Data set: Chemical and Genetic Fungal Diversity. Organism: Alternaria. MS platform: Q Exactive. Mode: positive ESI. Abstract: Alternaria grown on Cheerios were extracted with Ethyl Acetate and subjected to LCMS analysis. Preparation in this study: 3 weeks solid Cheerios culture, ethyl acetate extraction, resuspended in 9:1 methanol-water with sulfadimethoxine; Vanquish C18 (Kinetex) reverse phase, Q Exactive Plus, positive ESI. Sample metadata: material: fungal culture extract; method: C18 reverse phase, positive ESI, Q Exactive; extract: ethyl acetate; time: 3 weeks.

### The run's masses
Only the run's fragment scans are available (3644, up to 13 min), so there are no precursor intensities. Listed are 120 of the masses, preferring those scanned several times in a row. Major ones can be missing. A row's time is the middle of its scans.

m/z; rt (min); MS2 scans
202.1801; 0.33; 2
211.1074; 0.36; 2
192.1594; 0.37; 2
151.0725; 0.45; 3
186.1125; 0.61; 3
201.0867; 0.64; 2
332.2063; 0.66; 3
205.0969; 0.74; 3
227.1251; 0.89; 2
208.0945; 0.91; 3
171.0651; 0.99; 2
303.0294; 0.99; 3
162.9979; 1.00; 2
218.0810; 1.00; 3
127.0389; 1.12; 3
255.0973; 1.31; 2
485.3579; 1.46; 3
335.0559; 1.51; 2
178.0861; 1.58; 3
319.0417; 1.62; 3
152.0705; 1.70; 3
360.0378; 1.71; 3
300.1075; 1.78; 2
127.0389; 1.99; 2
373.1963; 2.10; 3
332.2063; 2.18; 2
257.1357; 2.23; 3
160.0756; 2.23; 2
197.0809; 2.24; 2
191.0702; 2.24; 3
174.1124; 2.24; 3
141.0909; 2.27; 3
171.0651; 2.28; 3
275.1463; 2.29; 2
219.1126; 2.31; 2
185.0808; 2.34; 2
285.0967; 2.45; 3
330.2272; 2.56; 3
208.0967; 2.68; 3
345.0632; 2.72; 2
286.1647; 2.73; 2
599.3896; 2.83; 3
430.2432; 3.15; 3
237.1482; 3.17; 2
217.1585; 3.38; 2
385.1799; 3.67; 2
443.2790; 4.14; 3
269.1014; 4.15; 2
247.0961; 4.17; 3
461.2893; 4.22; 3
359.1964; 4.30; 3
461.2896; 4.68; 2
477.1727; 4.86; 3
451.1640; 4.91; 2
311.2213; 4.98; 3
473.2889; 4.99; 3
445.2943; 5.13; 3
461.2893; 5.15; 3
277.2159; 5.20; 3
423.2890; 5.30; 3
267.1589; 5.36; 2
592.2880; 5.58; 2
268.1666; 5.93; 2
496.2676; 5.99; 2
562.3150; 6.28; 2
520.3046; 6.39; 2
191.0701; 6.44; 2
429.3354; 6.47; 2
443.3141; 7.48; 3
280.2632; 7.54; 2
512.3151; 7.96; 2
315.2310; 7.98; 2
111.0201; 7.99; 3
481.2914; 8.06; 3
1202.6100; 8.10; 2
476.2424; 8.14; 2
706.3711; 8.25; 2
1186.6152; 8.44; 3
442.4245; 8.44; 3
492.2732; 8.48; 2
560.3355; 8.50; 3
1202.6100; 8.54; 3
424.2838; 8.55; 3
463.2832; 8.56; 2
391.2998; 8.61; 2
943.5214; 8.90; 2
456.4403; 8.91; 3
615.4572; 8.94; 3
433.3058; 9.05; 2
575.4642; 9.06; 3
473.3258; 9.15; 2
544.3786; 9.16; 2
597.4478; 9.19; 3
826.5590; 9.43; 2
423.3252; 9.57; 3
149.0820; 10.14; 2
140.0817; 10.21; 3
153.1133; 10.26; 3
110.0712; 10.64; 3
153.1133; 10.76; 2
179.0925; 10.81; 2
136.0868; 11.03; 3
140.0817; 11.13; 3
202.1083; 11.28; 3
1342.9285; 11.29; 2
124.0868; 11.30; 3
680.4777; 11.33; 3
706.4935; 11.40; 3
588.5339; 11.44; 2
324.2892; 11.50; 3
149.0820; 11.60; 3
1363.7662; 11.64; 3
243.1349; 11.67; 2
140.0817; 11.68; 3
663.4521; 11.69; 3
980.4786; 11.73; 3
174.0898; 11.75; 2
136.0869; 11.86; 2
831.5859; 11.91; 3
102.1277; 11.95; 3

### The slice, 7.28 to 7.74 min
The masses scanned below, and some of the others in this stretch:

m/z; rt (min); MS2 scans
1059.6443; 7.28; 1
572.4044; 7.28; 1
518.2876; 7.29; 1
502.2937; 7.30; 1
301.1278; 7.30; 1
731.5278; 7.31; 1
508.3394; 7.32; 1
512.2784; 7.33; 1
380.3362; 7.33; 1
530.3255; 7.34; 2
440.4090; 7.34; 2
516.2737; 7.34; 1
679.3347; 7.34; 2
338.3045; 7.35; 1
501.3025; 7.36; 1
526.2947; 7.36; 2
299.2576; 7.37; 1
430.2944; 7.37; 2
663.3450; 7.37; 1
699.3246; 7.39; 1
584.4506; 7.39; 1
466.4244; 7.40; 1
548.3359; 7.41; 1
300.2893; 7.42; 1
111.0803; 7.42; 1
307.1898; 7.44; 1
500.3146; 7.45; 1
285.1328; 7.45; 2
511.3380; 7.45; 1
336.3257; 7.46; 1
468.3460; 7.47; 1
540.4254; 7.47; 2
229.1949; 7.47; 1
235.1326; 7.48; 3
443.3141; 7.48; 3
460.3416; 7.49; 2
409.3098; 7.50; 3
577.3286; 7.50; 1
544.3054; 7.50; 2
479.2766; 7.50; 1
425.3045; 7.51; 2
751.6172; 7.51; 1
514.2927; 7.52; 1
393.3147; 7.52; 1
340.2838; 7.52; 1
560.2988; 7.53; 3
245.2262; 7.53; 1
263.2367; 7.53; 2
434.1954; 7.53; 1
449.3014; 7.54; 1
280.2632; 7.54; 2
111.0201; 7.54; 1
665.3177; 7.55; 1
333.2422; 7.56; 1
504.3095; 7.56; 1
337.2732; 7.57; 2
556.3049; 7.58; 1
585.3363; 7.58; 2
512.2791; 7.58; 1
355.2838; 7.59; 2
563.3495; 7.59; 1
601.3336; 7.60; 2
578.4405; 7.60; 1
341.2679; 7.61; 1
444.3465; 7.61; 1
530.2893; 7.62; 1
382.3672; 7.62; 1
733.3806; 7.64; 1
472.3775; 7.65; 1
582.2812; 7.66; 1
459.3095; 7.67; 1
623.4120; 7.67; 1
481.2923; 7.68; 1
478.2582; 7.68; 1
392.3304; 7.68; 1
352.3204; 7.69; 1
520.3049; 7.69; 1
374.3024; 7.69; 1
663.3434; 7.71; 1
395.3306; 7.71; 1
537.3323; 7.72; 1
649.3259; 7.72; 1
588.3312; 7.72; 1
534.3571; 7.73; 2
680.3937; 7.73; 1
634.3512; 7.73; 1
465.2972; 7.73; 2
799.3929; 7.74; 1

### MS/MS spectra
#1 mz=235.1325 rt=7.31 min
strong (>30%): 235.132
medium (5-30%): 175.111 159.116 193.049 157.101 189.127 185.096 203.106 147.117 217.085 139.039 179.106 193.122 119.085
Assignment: Likely formula C14H18O3 ([M+H]+, ion C14H19O3+). Class: Pyrans.
Assigned peaks:
- 119.085 C9H11+
- 139.039 C7H7O3+ (C7H12 lost)
- 147.117 C11H15+ (C3H4O3 lost)
- 157.101 C12H13+ (C2H6O3 lost)
- 159.116 C12H15+ (C2H4O3 lost)
- 175.111 C12H15O+ (C2H4O2 lost)
- 179.106 C11H15O2+ (C3H4O lost)
- 185.096 C13H13O+
- 189.127 C13H17O+ (CH2O2 lost)
- 193.122 C12H17O2+ (C2H2O lost)
- 203.106 C13H15O2+ (CH4O lost)
- 235.132 precursor
Ranked candidates for C14H18O3 [M+H]+:
- Phomenin B, CC=C(C)C=C(C)c1cc(OC)c(C)c(=O)o1, p=28%
- CC=C(C)C=C(C)c1oc(=O)cc(OC)c1C, p=14%
- CCC=C(C)C=Cc1cc(OC)c(C)c(=O)o1, p=4%
- none of these, p=54%

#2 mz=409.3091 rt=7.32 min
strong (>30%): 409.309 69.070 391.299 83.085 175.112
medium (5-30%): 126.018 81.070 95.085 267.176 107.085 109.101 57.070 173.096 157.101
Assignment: Ion formula C28H41O2+; adduct and structure open. Class: Steroids and steroid derivatives.
Assigned peaks:
- 57.070 C4H9+
- 69.070 C5H9+
- 81.070 C6H9+
- 83.085 C6H11+
- 95.085 C7H11+
- 107.085 C8H11+
- 109.101 C8H13+
- 157.101 C12H13+
- 173.096 C12H13O+
- 175.112 C12H15O+
- 391.299 C28H39O+ (H2O lost)
- 409.309 precursor

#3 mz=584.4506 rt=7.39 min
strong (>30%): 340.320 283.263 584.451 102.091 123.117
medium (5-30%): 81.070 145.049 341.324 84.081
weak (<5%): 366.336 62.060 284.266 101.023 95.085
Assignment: Likely formula C33H61NO7 ([M+H]+, ion C33H62NO7+). Class: Fatty Acyls.
Assigned peaks:
- 81.070 C6H9+
- 84.081 C5H10N+
- 102.091 C5H12NO+
- 123.117 C9H15+
- 145.049 C6H9O4+
- 283.263 C18H35O2+
- 340.320 C21H42NO2+
- 366.336 C23H44NO2+
- 584.451 precursor
Ranked candidates for C33H61NO7 [M+H]+:
- CCCCCCCCCCCCCCCC(=O)OCCN1C(C)(C)CC(OC(=O)CCC(=O)OCCO)CC1(C)C (in silico), p=19%
- none of these, p=81%

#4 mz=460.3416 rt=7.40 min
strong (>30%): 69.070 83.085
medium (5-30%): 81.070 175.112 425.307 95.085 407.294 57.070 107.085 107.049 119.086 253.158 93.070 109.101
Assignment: Likely formula C28H42O4 ([M+NH4]+, ion C28H46NO4+).
Assigned peaks:
- 57.070 C4H9+
- 69.070 C5H9+
- 81.070 C6H9+
- 83.085 C6H11+
- 93.070 C7H9+
- 95.085 C7H11+
- 107.049 C7H7O+
- 107.085 C8H11+
- 109.101 C8H13+
- 119.086 C9H11+
- 175.112 C12H15O+
- 253.158 C18H21O+
- 407.294 C28H39O2+ (2 H2O + NH3 lost)

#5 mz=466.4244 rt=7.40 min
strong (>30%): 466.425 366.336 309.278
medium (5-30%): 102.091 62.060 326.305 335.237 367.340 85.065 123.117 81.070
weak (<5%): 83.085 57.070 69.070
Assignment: Likely formula C29H55NO3 ([M+H]+, ion C29H56NO3+).
Assigned peaks:
- 57.070 C4H9+
- 62.060 C2H8NO+
- 69.070 C5H9+
- 81.070 C6H9+
- 83.085 C6H11+
- 85.065 C5H9O+
- 102.091 C5H12NO+
- 123.117 C9H15+
- 309.278 C20H37O2+
- 326.305 C20H40NO2+
- 366.336 C23H44NO2+
- 466.425 precursor
Ranked candidates for C29H55NO3 [M+H]+:
- CCCCCCCCC=CCCCCCCCC(=O)OCCN1C(C)(C)CC(O)CC1(C)C (in silico), p=18%
- none of these, p=82%

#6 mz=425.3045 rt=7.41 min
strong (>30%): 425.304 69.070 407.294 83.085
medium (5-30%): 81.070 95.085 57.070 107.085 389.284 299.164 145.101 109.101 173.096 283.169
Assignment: Ion formula C28H41O3+; adduct and structure open. Class: Steroids and steroid derivatives.
Assigned peaks:
- 57.070 C4H9+
- 69.070 C5H9+
- 81.070 C6H9+
- 83.085 C6H11+
- 95.085 C7H11+
- 107.085 C8H11+
- 109.101 C8H13+
- 145.101 C11H13+
- 173.096 C12H13O+
- 283.169 C19H23O2+
- 299.164 C19H23O3+
- 389.284 C28H37O+ (2 H2O lost)
- 407.294 C28H39O2+ (H2O lost)
- 425.304 precursor

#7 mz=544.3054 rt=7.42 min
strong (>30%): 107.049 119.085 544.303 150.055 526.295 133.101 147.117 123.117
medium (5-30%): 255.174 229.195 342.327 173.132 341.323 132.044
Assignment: Ion formula C34H42NO5+; adduct and structure open.
Assigned peaks:
- 107.049 C7H7O+
- 119.085 C9H11+
- 123.117 C9H15+
- 132.044 C8H6NO+
- 133.101 C10H13+
- 147.117 C11H15+
- 150.055 C8H8NO2+
- 173.132 C13H17+
- 229.195 C17H25+
- 255.174 C18H23O+
- 526.295 C34H40NO4+ (H2O lost)
- 544.303 precursor

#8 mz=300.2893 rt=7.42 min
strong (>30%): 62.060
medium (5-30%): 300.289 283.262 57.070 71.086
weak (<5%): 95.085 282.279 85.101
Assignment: Palmitoylethanolamide, C18H37NO2, [M+H]+, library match (level 2). SMILES CCCCCCCCCCCCCCCC(=O)NCCO Branching and double-bond position are not determined by this spectrum.
Assigned peaks:
- 57.070 C4H9+
- 62.060 C2H8NO+
- 71.086 C5H11+
- 85.101 C6H13+
- 95.085 C7H11+
- 282.279 C18H36NO+ (H2O lost)
- 283.262 C18H35O2+ (NH3 lost)
- 300.289 precursor

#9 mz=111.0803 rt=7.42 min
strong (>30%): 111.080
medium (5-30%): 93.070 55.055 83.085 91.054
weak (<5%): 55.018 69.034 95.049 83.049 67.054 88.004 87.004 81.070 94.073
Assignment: Ion formula C7H11O+; adduct and structure open.
Assigned peaks:
- 55.018 C3H3O+ (C4H8 lost)
- 55.055 C4H7+ (C3H4O lost)
- 67.054 C5H7+ (C2H4O lost)
- 69.034 C4H5O+ (C3H6 lost)
- 81.070 C6H9+ (CH2O lost)
- 83.049 C5H7O+ (C2H4 lost)
- 83.085 C6H11+ (CO lost)
- 93.070 C7H9+ (H2O lost)
- 95.049 C6H7O+ (CH4 lost)
- 111.080 precursor

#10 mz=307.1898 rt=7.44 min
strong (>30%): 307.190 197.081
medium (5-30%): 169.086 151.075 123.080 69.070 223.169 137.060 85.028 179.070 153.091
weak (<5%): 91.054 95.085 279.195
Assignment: Ion formula C18H27O4+; adduct and structure open.
Assigned peaks:
- 69.070 C5H9+
- 85.028 C4H5O2+
- 91.054 C7H7+
- 95.085 C7H11+
- 123.080 C8H11O+
- 137.060 C8H9O2+
- 151.075 C9H11O2+
- 153.091 C9H13O2+
- 169.086 C9H13O3+
- 179.070 C10H11O3+
- 197.081 C10H13O4+
- 223.169 C14H23O2+ (C4H4O2 lost)
- 279.195 C17H27O3+ (CO lost)
- 307.190 precursor

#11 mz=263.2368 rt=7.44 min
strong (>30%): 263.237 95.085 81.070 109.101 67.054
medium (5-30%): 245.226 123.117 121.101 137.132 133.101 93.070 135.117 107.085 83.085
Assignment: Ion formula C18H31O+; adduct and structure open. Class: Fatty Acyls.
Assigned peaks:
- 67.054 C5H7+
- 81.070 C6H9+
- 83.085 C6H11+
- 93.070 C7H9+
- 95.085 C7H11+
- 107.085 C8H11+
- 109.101 C8H13+
- 123.117 C9H15+
- 133.101 C10H13+
- 135.117 C10H15+
- 137.132 C10H17+
- 245.226 C18H29+ (H2O lost)
- 263.237 precursor

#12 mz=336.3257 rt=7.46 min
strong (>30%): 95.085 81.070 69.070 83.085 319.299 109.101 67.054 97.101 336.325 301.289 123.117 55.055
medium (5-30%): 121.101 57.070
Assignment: A weak lead: FA 22:2 amide, C22H41NO, [M+H]+.
Assigned peaks:
- 55.055 C4H7+
- 57.070 C4H9+
- 67.054 C5H7+
- 69.070 C5H9+
- 81.070 C6H9+
- 83.085 C6H11+
- 95.085 C7H11+
- 97.101 C7H13+
- 109.101 C8H13+
- 123.117 C9H15+
- 301.289 C22H37+ (H2O + NH3 lost)
- 319.299 C22H39O+ (NH3 lost)
- 336.325 precursor

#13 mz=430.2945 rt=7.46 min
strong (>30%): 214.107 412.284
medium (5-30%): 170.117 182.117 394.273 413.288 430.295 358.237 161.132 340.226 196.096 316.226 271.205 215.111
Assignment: C26H39NO4, [M+H]+, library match (level 2). SMILES CCC(C)c1c(O)c(C(=O)C2C3C(C)CC(C)CC3C=CC2C2(C)OC2C)c(O)n1C.
Assigned peaks:
- 161.132 C12H17+
- 170.117 C9H16NO2+
- 182.117 C10H16NO2+
- 196.096 C10H14NO3+
- 214.107 C10H16NO4+
- 316.226 C20H30NO2+
- 340.226 C22H30NO2+ (C4H10O2 lost)
- 358.237 C22H32NO3+ (C4H8O lost)
- 394.273 C26H36NO2+ (2 H2O lost)
- 412.284 C26H38NO3+ (H2O lost)
- 430.295 precursor

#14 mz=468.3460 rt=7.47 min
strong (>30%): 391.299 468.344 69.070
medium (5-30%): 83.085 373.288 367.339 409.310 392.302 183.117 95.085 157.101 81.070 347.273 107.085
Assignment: Candidate ion formulas, none certain: C30H46NO3+, score 0.62. If C30H46NO3+: peaks explained: 409.310 C28H41O2+, 391.299 C28H39O+, 373.288 C28H37+, 347.273 C26H35+, 183.117 C14H15+, 157.101 C12H13+, 107.085 C8H11+, 95.085 C7H11+, 83.085 C6H11+, 81.070 C6H9+, 69.070 C5H9+. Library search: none.

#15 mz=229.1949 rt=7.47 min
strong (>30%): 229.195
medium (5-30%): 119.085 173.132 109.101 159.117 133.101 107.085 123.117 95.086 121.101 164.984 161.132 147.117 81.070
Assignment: Ion formula C17H25+; adduct and structure open.
Assigned peaks:
- 81.070 C6H9+
- 95.086 C7H11+
- 107.085 C8H11+
- 109.101 C8H13+
- 119.085 C9H11+
- 123.117 C9H15+
- 133.101 C10H13+ (C7H12 lost)
- 147.117 C11H15+ (C6H10 lost)
- 159.117 C12H15+ (C5H10 lost)
- 161.132 C12H17+ (C5H8 lost)
- 173.132 C13H17+ (C4H8 lost)
- 229.195 precursor

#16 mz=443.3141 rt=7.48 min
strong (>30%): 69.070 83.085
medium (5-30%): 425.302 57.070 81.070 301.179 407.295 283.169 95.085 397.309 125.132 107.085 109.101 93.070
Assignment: Elutes with scan 4, and together they fit one molecule, C28H42O4, as [M+NH4]+ there and [M+H]+ here. The ion is then C28H43O4+.
Assigned peaks:
- 57.070 C4H9+
- 69.070 C5H9+
- 81.070 C6H9+
- 83.085 C6H11+
- 93.070 C7H9+
- 95.085 C7H11+
- 107.085 C8H11+
- 109.101 C8H13+
- 125.132 C9H17+
- 283.169 C19H23O2+
- 301.179 C19H25O3+
- 397.309 C27H41O2+ (CH2O2 lost)
- 407.295 C28H39O2+ (2 H2O lost)

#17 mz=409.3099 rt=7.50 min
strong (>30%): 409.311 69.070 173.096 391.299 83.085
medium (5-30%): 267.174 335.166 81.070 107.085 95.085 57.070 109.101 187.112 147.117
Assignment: Ion formula C28H41O2+; adduct and structure open.
Assigned peaks:
- 57.070 C4H9+
- 69.070 C5H9+
- 81.070 C6H9+
- 83.085 C6H11+
- 95.085 C7H11+
- 107.085 C8H11+
- 109.101 C8H13+
- 147.117 C11H15+
- 173.096 C12H13O+
- 187.112 C13H15O+
- 267.174 C19H23O+
- 391.299 C28H39O+ (H2O lost)
- 409.311 precursor

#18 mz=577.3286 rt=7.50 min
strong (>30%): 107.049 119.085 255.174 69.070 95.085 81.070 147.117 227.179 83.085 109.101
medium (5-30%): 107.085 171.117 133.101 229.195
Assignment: By mass alone: 171.117 C13H15+, 147.117 C11H15+, 133.101 C10H13+, 119.085 C9H11+, 109.101 C8H13+, 107.085 C8H11+, 107.049 C7H7O+, 95.085 C7H11+, 83.085 C6H11+, 81.070 C6H9+, 69.070 C5H9+. Candidate ion formulas, none certain: C31H49N2O6S+, score 0.27. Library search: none.

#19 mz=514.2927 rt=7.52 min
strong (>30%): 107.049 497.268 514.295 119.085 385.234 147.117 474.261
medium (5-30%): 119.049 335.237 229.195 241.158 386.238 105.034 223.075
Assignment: By mass alone: 147.117 C11H15+, 119.085 C9H11+, 107.049 C7H7O+. Candidate ion formulas, none certain: C25H44N3O6S+, score 0.50. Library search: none.

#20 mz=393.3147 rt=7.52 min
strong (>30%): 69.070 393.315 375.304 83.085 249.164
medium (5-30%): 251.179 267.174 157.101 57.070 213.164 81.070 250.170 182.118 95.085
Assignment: Ion formula C28H41O+; adduct and structure open. Class: Steroids and steroid derivatives.
Assigned peaks:
- 57.070 C4H9+
- 69.070 C5H9+
- 81.070 C6H9+
- 83.085 C6H11+
- 95.085 C7H11+
- 157.101 C12H13+
- 213.164 C16H21+
- 249.164 C19H21+
- 251.179 C19H23+
- 267.174 C19H23O+
- 375.304 C28H39+ (H2O lost)
- 393.315 precursor

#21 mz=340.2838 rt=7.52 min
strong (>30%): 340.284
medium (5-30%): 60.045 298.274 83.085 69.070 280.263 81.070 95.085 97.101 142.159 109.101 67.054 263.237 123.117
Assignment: Likely formula C20H37NO3 ([M+H]+, ion C20H38NO3+).
Assigned peaks:
- 60.045 C2H6NO+
- 67.054 C5H7+
- 69.070 C5H9+
- 81.070 C6H9+
- 83.085 C6H11+
- 95.085 C7H11+
- 97.101 C7H13+
- 109.101 C8H13+
- 123.117 C9H15+
- 142.159 C9H20N+
- 263.237 C18H31O+ (C2H7NO2 lost)
- 280.263 C18H34NO+ (C2H4O2 lost)
- 298.274 C18H36NO2+ (C2H2O lost)
- 340.284 precursor

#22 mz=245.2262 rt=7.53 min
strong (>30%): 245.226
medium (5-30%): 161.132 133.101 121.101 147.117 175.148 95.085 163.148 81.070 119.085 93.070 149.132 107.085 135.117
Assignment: Ion formula C18H29+; adduct and structure open.
Assigned peaks:
- 81.070 C6H9+
- 93.070 C7H9+
- 95.085 C7H11+
- 107.085 C8H11+
- 119.085 C9H11+
- 133.101 C10H13+
- 135.117 C10H15+
- 147.117 C11H15+ (C7H14 lost)
- 149.132 C11H17+ (C7H12 lost)
- 161.132 C12H17+ (C6H12 lost)
- 163.148 C12H19+ (C6H10 lost)
- 175.148 C13H19+ (C5H10 lost)
- 245.226 precursor

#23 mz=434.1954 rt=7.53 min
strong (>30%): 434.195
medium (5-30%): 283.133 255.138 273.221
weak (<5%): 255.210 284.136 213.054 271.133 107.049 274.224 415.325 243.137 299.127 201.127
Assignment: Tentative composition C26H28NO5+.
Assigned peaks:
- 107.049 C7H7O+
- 201.127 C14H17O+
- 213.054 C13H9O3+
- 243.137 C16H19O2+
- 255.138 C17H19O2+
- 271.133 C17H19O3+
- 283.133 C18H19O3+
- 299.127 C18H19O4+
- 434.195 precursor

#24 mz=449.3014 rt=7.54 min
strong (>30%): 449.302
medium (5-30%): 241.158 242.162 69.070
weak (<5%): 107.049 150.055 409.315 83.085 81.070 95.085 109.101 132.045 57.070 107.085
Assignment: Likely formula C28H42O3 ([M+Na]+, ion C28H42NaO3+). This ion alone may not settle the call.
Assigned peaks:
- 57.070 C4H9+
- 69.070 C5H9+
- 81.070 C6H9+
- 83.085 C6H11+
- 95.085 C7H11+
- 107.049 C7H7O+
- 107.085 C8H11+
- 109.101 C8H13+
- 241.158 C17H21O+
- 449.302 precursor

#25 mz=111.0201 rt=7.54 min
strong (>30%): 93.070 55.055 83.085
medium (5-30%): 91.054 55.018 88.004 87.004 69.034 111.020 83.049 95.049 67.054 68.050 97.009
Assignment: By mass alone: 55.018 C3H3O+. Formula: undetermined. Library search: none.

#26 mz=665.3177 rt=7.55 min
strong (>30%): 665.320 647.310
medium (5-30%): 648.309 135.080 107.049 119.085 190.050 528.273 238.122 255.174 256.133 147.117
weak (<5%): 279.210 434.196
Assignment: By mass alone: 147.117 C11H15+, 135.080 C9H11O+, 119.085 C9H11+, 107.049 C7H7O+. Candidate ion formulas, none certain: C38H46N2NaO7+, score 0.20. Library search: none.

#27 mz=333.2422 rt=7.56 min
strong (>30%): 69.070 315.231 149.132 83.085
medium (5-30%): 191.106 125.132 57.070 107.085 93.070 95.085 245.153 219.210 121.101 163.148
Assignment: Ion formula C21H33O3+; adduct and structure open. Class: Prenol lipids.
Assigned peaks:
- 57.070 C4H9+
- 69.070 C5H9+
- 83.085 C6H11+
- 93.070 C7H9+
- 95.085 C7H11+
- 107.085 C8H11+
- 125.132 C9H17+
- 149.132 C11H17+
- 163.148 C12H19+
- 191.106 C12H15O2+
- 219.210 C16H27+
- 245.153 C16H21O2+ (C5H12O lost)
- 315.231 C21H31O2+ (H2O lost)

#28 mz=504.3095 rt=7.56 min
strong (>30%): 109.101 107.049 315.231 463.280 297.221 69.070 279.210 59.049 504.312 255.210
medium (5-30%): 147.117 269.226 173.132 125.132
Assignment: Ion formula C32H42NO4+; adduct and structure open. This scan alone may not settle the call.
Assigned peaks:
- 59.049 C3H7O+
- 69.070 C5H9+
- 107.049 C7H7O+
- 109.101 C8H13+
- 125.132 C9H17+
- 147.117 C11H15+
- 173.132 C13H17+
- 255.210 C19H27+
- 269.226 C20H29+
- 279.210 C21H27+
- 297.221 C21H29O+
- 315.231 C21H31O2+
- 504.312 precursor

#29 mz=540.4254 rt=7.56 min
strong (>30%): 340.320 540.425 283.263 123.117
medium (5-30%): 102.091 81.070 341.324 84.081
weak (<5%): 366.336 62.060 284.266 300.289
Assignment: Likely formula C31H57NO6 ([M+H]+, ion C31H58NO6+).
Assigned peaks:
- 62.060 C2H8NO+
- 81.070 C6H9+
- 84.081 C5H10N+
- 102.091 C5H12NO+
- 123.117 C9H15+
- 283.263 C18H35O2+
- 340.320 C21H42NO2+
- 366.336 C23H44NO2+
- 540.425 precursor
Ranked candidates for C31H57NO6 [M+H]+:
- CCCCCCCCCCCCCCCC(=O)OCCN1C(C)(C)CC(OC(=O)CCC(=O)O)CC1(C)C (in silico), p=23%
- none of these, p=77%

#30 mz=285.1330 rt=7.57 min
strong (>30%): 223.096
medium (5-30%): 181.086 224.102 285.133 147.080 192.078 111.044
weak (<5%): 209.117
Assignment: Likely formula C14H20O6 ([M+H]+, ion C14H21O6+).
Assigned peaks:
- 111.044 C6H7O2+
- 147.080 C10H11O+
- 181.086 C10H13O3+
- 223.096 C12H15O4+ (C2H6O2 lost)
- 285.133 precursor

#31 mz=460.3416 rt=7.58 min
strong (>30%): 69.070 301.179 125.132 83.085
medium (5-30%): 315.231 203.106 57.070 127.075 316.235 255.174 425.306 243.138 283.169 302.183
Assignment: Ion formula C28H46NO4+; adduct and structure open.
Assigned peaks:
- 57.070 C4H9+
- 69.070 C5H9+
- 83.085 C6H11+
- 125.132 C9H17+
- 127.075 C7H11O2+
- 203.106 C13H15O2+
- 243.138 C16H19O2+
- 255.174 C18H23O+
- 301.179 C19H25O3+
- 315.231 C21H31O2+
- 425.306 C28H41O3+ (H2O + NH3 lost)

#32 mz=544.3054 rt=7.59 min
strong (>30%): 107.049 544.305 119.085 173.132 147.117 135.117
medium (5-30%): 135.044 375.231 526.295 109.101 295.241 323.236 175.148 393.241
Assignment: Likely formula C34H41NO5 ([M+H]+, ion C34H42NO5+).
Assigned peaks:
- 107.049 C7H7O+
- 109.101 C8H13+
- 119.085 C9H11+
- 135.044 C8H7O2+
- 135.117 C10H15+
- 147.117 C11H15+
- 173.132 C13H17+
- 175.148 C13H19+
- 295.241 C22H31+
- 323.236 C23H31O+
- 375.231 C26H31O2+
- 393.241 C26H33O3+
- 526.295 C34H40NO4+ (H2O lost)
- 544.305 precursor

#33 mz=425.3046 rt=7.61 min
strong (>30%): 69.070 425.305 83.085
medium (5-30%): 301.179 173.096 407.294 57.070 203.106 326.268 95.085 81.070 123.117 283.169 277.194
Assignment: Ion formula C28H41O3+; adduct and structure open.
Assigned peaks:
- 57.070 C4H9+
- 69.070 C5H9+
- 81.070 C6H9+
- 83.085 C6H11+
- 95.085 C7H11+
- 123.117 C9H15+
- 173.096 C12H13O+
- 203.106 C13H15O2+
- 277.194 C21H25+
- 283.169 C19H23O2+
- 301.179 C19H25O3+
- 407.294 C28H39O2+ (H2O lost)
- 425.305 precursor

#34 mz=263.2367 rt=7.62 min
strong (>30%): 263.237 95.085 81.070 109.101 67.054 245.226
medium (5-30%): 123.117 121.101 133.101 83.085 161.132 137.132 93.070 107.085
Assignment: Ion formula C18H31O+; adduct and structure open. Class: Fatty Acyls.
Assigned peaks:
- 67.054 C5H7+
- 81.070 C6H9+
- 83.085 C6H11+
- 93.070 C7H9+
- 95.085 C7H11+
- 107.085 C8H11+
- 109.101 C8H13+
- 123.117 C9H15+
- 133.101 C10H13+
- 137.132 C10H17+
- 161.132 C12H17+
- 245.226 C18H29+ (H2O lost)
- 263.237 precursor

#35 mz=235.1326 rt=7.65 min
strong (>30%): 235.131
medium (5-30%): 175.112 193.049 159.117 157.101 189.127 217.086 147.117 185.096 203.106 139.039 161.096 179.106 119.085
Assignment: Likely formula C14H18O3 ([M+H]+, ion C14H19O3+). Class: Pyrans.
Assigned peaks:
- 119.085 C9H11+
- 139.039 C7H7O3+ (C7H12 lost)
- 147.117 C11H15+ (C3H4O3 lost)
- 157.101 C12H13+ (C2H6O3 lost)
- 159.117 C12H15+ (C2H4O3 lost)
- 161.096 C11H13O+ (C3H6O2 lost)
- 175.112 C12H15O+ (C2H4O2 lost)
- 179.106 C11H15O2+ (C3H4O lost)
- 185.096 C13H13O+
- 189.127 C13H17O+ (CH2O2 lost)
- 203.106 C13H15O2+ (CH4O lost)
- 235.131 precursor
Ranked candidates for C14H18O3 [M+H]+:
- Phomenin B, CC=C(C)C=C(C)c1cc(OC)c(C)c(=O)o1, p=28%
- CC=C(C)C=C(C)c1oc(=O)cc(OC)c1C, p=14%
- CCC=C(C)C=Cc1cc(OC)c(C)c(=O)o1, p=4%
- none of these, p=54%

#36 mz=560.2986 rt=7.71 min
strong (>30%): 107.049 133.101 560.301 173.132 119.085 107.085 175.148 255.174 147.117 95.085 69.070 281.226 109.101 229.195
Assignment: Tentative composition C34H42NO6+.
Assigned peaks:
- 69.070 C5H9+
- 95.085 C7H11+
- 107.049 C7H7O+
- 107.085 C8H11+
- 109.101 C8H13+
- 119.085 C9H11+
- 133.101 C10H13+
- 147.117 C11H15+
- 173.132 C13H17+
- 175.148 C13H19+
- 229.195 C17H25+
- 255.174 C18H23O+
- 281.226 C21H29+
- 560.301 precursor

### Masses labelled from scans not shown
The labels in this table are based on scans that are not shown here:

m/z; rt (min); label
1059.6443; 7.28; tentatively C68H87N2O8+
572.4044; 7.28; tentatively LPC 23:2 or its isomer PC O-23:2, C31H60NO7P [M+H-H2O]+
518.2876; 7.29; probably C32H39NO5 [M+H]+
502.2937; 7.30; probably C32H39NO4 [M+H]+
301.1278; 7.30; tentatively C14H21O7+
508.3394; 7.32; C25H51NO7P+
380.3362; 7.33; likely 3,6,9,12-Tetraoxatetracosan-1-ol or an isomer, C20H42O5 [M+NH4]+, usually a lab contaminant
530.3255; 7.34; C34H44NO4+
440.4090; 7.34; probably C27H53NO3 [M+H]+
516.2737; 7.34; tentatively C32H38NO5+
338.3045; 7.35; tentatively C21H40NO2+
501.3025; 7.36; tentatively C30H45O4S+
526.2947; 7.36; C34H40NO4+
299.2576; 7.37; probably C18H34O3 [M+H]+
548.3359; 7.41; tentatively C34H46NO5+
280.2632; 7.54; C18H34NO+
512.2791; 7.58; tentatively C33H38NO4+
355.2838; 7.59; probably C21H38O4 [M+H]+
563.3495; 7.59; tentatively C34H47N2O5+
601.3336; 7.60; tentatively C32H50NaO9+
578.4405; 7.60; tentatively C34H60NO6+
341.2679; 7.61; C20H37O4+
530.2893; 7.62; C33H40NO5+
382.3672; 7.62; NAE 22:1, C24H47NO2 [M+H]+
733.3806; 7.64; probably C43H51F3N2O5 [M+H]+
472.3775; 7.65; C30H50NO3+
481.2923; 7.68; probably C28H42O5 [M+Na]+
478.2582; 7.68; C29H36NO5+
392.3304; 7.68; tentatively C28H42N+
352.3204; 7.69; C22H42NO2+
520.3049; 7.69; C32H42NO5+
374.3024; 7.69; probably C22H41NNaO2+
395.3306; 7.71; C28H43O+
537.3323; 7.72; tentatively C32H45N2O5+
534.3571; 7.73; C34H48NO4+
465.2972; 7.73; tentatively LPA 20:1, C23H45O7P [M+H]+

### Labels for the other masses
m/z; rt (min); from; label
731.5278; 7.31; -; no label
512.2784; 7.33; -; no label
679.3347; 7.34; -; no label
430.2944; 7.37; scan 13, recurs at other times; putatively CCC(C)c1c(O)c(C(=O)C2C3C(C)CC(C)CC3C=CC2C2(C)OC2C)c(O)n1C, C26H39NO4 [M+H]+ (perhaps background, or a peak's tail)
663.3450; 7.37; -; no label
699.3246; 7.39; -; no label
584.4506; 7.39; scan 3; probably C33H61NO7 [M+H]+
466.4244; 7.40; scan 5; probably C29H55NO3 [M+H]+
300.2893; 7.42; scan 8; putatively Palmitoylethanolamide or an isomer, C18H37NO2 [M+H]+
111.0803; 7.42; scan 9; C7H11O+
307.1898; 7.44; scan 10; C18H27O4+
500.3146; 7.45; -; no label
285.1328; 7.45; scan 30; probably C14H20O6 [M+H]+
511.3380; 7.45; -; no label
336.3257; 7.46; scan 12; tentatively FA 22:2 amide, C22H41NO [M+H]+, usually a lab contaminant
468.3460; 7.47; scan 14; no label
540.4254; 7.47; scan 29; probably C31H57NO6 [M+H]+
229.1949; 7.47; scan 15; C17H25+
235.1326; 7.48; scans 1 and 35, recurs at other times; probably C14H18O3 [M+H]+ (perhaps background, or a peak's tail)
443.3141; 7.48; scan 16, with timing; probably [M+H]+ of the molecule that gives 460.3416 (C28H42O4)
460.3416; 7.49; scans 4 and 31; probably C28H42O4 [M+NH4]+
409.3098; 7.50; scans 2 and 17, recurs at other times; C28H41O2+ (perhaps background, or a peak's tail)
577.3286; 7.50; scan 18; no label
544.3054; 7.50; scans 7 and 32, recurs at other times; probably C34H41NO5 [M+H]+ (perhaps background, or a peak's tail)
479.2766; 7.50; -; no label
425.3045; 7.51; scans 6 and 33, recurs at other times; C28H41O3+ (perhaps background, or a peak's tail)
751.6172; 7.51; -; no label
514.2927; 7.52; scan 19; no label
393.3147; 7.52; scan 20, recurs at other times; C28H41O+ (perhaps background, or a peak's tail)
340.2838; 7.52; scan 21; probably C20H37NO3 [M+H]+
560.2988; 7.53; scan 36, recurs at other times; tentatively C34H42NO6+ (perhaps background, or a peak's tail)
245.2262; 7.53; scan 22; C18H29+
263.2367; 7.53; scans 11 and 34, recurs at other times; C18H31O+ (perhaps background, or a peak's tail)
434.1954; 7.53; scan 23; tentatively C26H28NO5+
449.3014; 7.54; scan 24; probably C28H42O3 [M+Na]+
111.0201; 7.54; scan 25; no label
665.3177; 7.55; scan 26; no label
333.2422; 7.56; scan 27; C21H33O3+
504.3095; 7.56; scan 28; probably C32H42NO4+
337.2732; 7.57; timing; probably [M+H-H2O]+ of the molecule that gives 355.2838 (C21H38O4)
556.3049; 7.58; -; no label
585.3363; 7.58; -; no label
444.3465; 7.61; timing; probably [M+NH4]+ of the molecule that gives 449.3014 (C28H42O3)
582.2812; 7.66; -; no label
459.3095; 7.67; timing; probably [M+H]+ of the molecule that gives 481.2923 (C28H42O5)
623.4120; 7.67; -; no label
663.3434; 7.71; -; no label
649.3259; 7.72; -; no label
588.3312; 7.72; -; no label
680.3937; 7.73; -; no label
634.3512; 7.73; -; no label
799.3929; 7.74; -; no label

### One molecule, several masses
- At 7.49 min, 2 masses probably come from one molecule, C28H42O4: 460.3416 [M+NH4]+ and 443.3141 [M+H]+.
- At 7.54 min, 2 masses probably come from one molecule, C28H42O3: 449.3014 [M+Na]+ and 444.3465 [M+NH4]+.
- At 7.59 min, 2 masses probably come from one molecule, C21H38O4: 355.2838 [M+H]+ and 337.2732 [M+H-H2O]+.
- At 7.68 min, 2 masses probably come from one molecule, C28H42O5: 481.2923 [M+Na]+ and 459.3095 [M+H]+.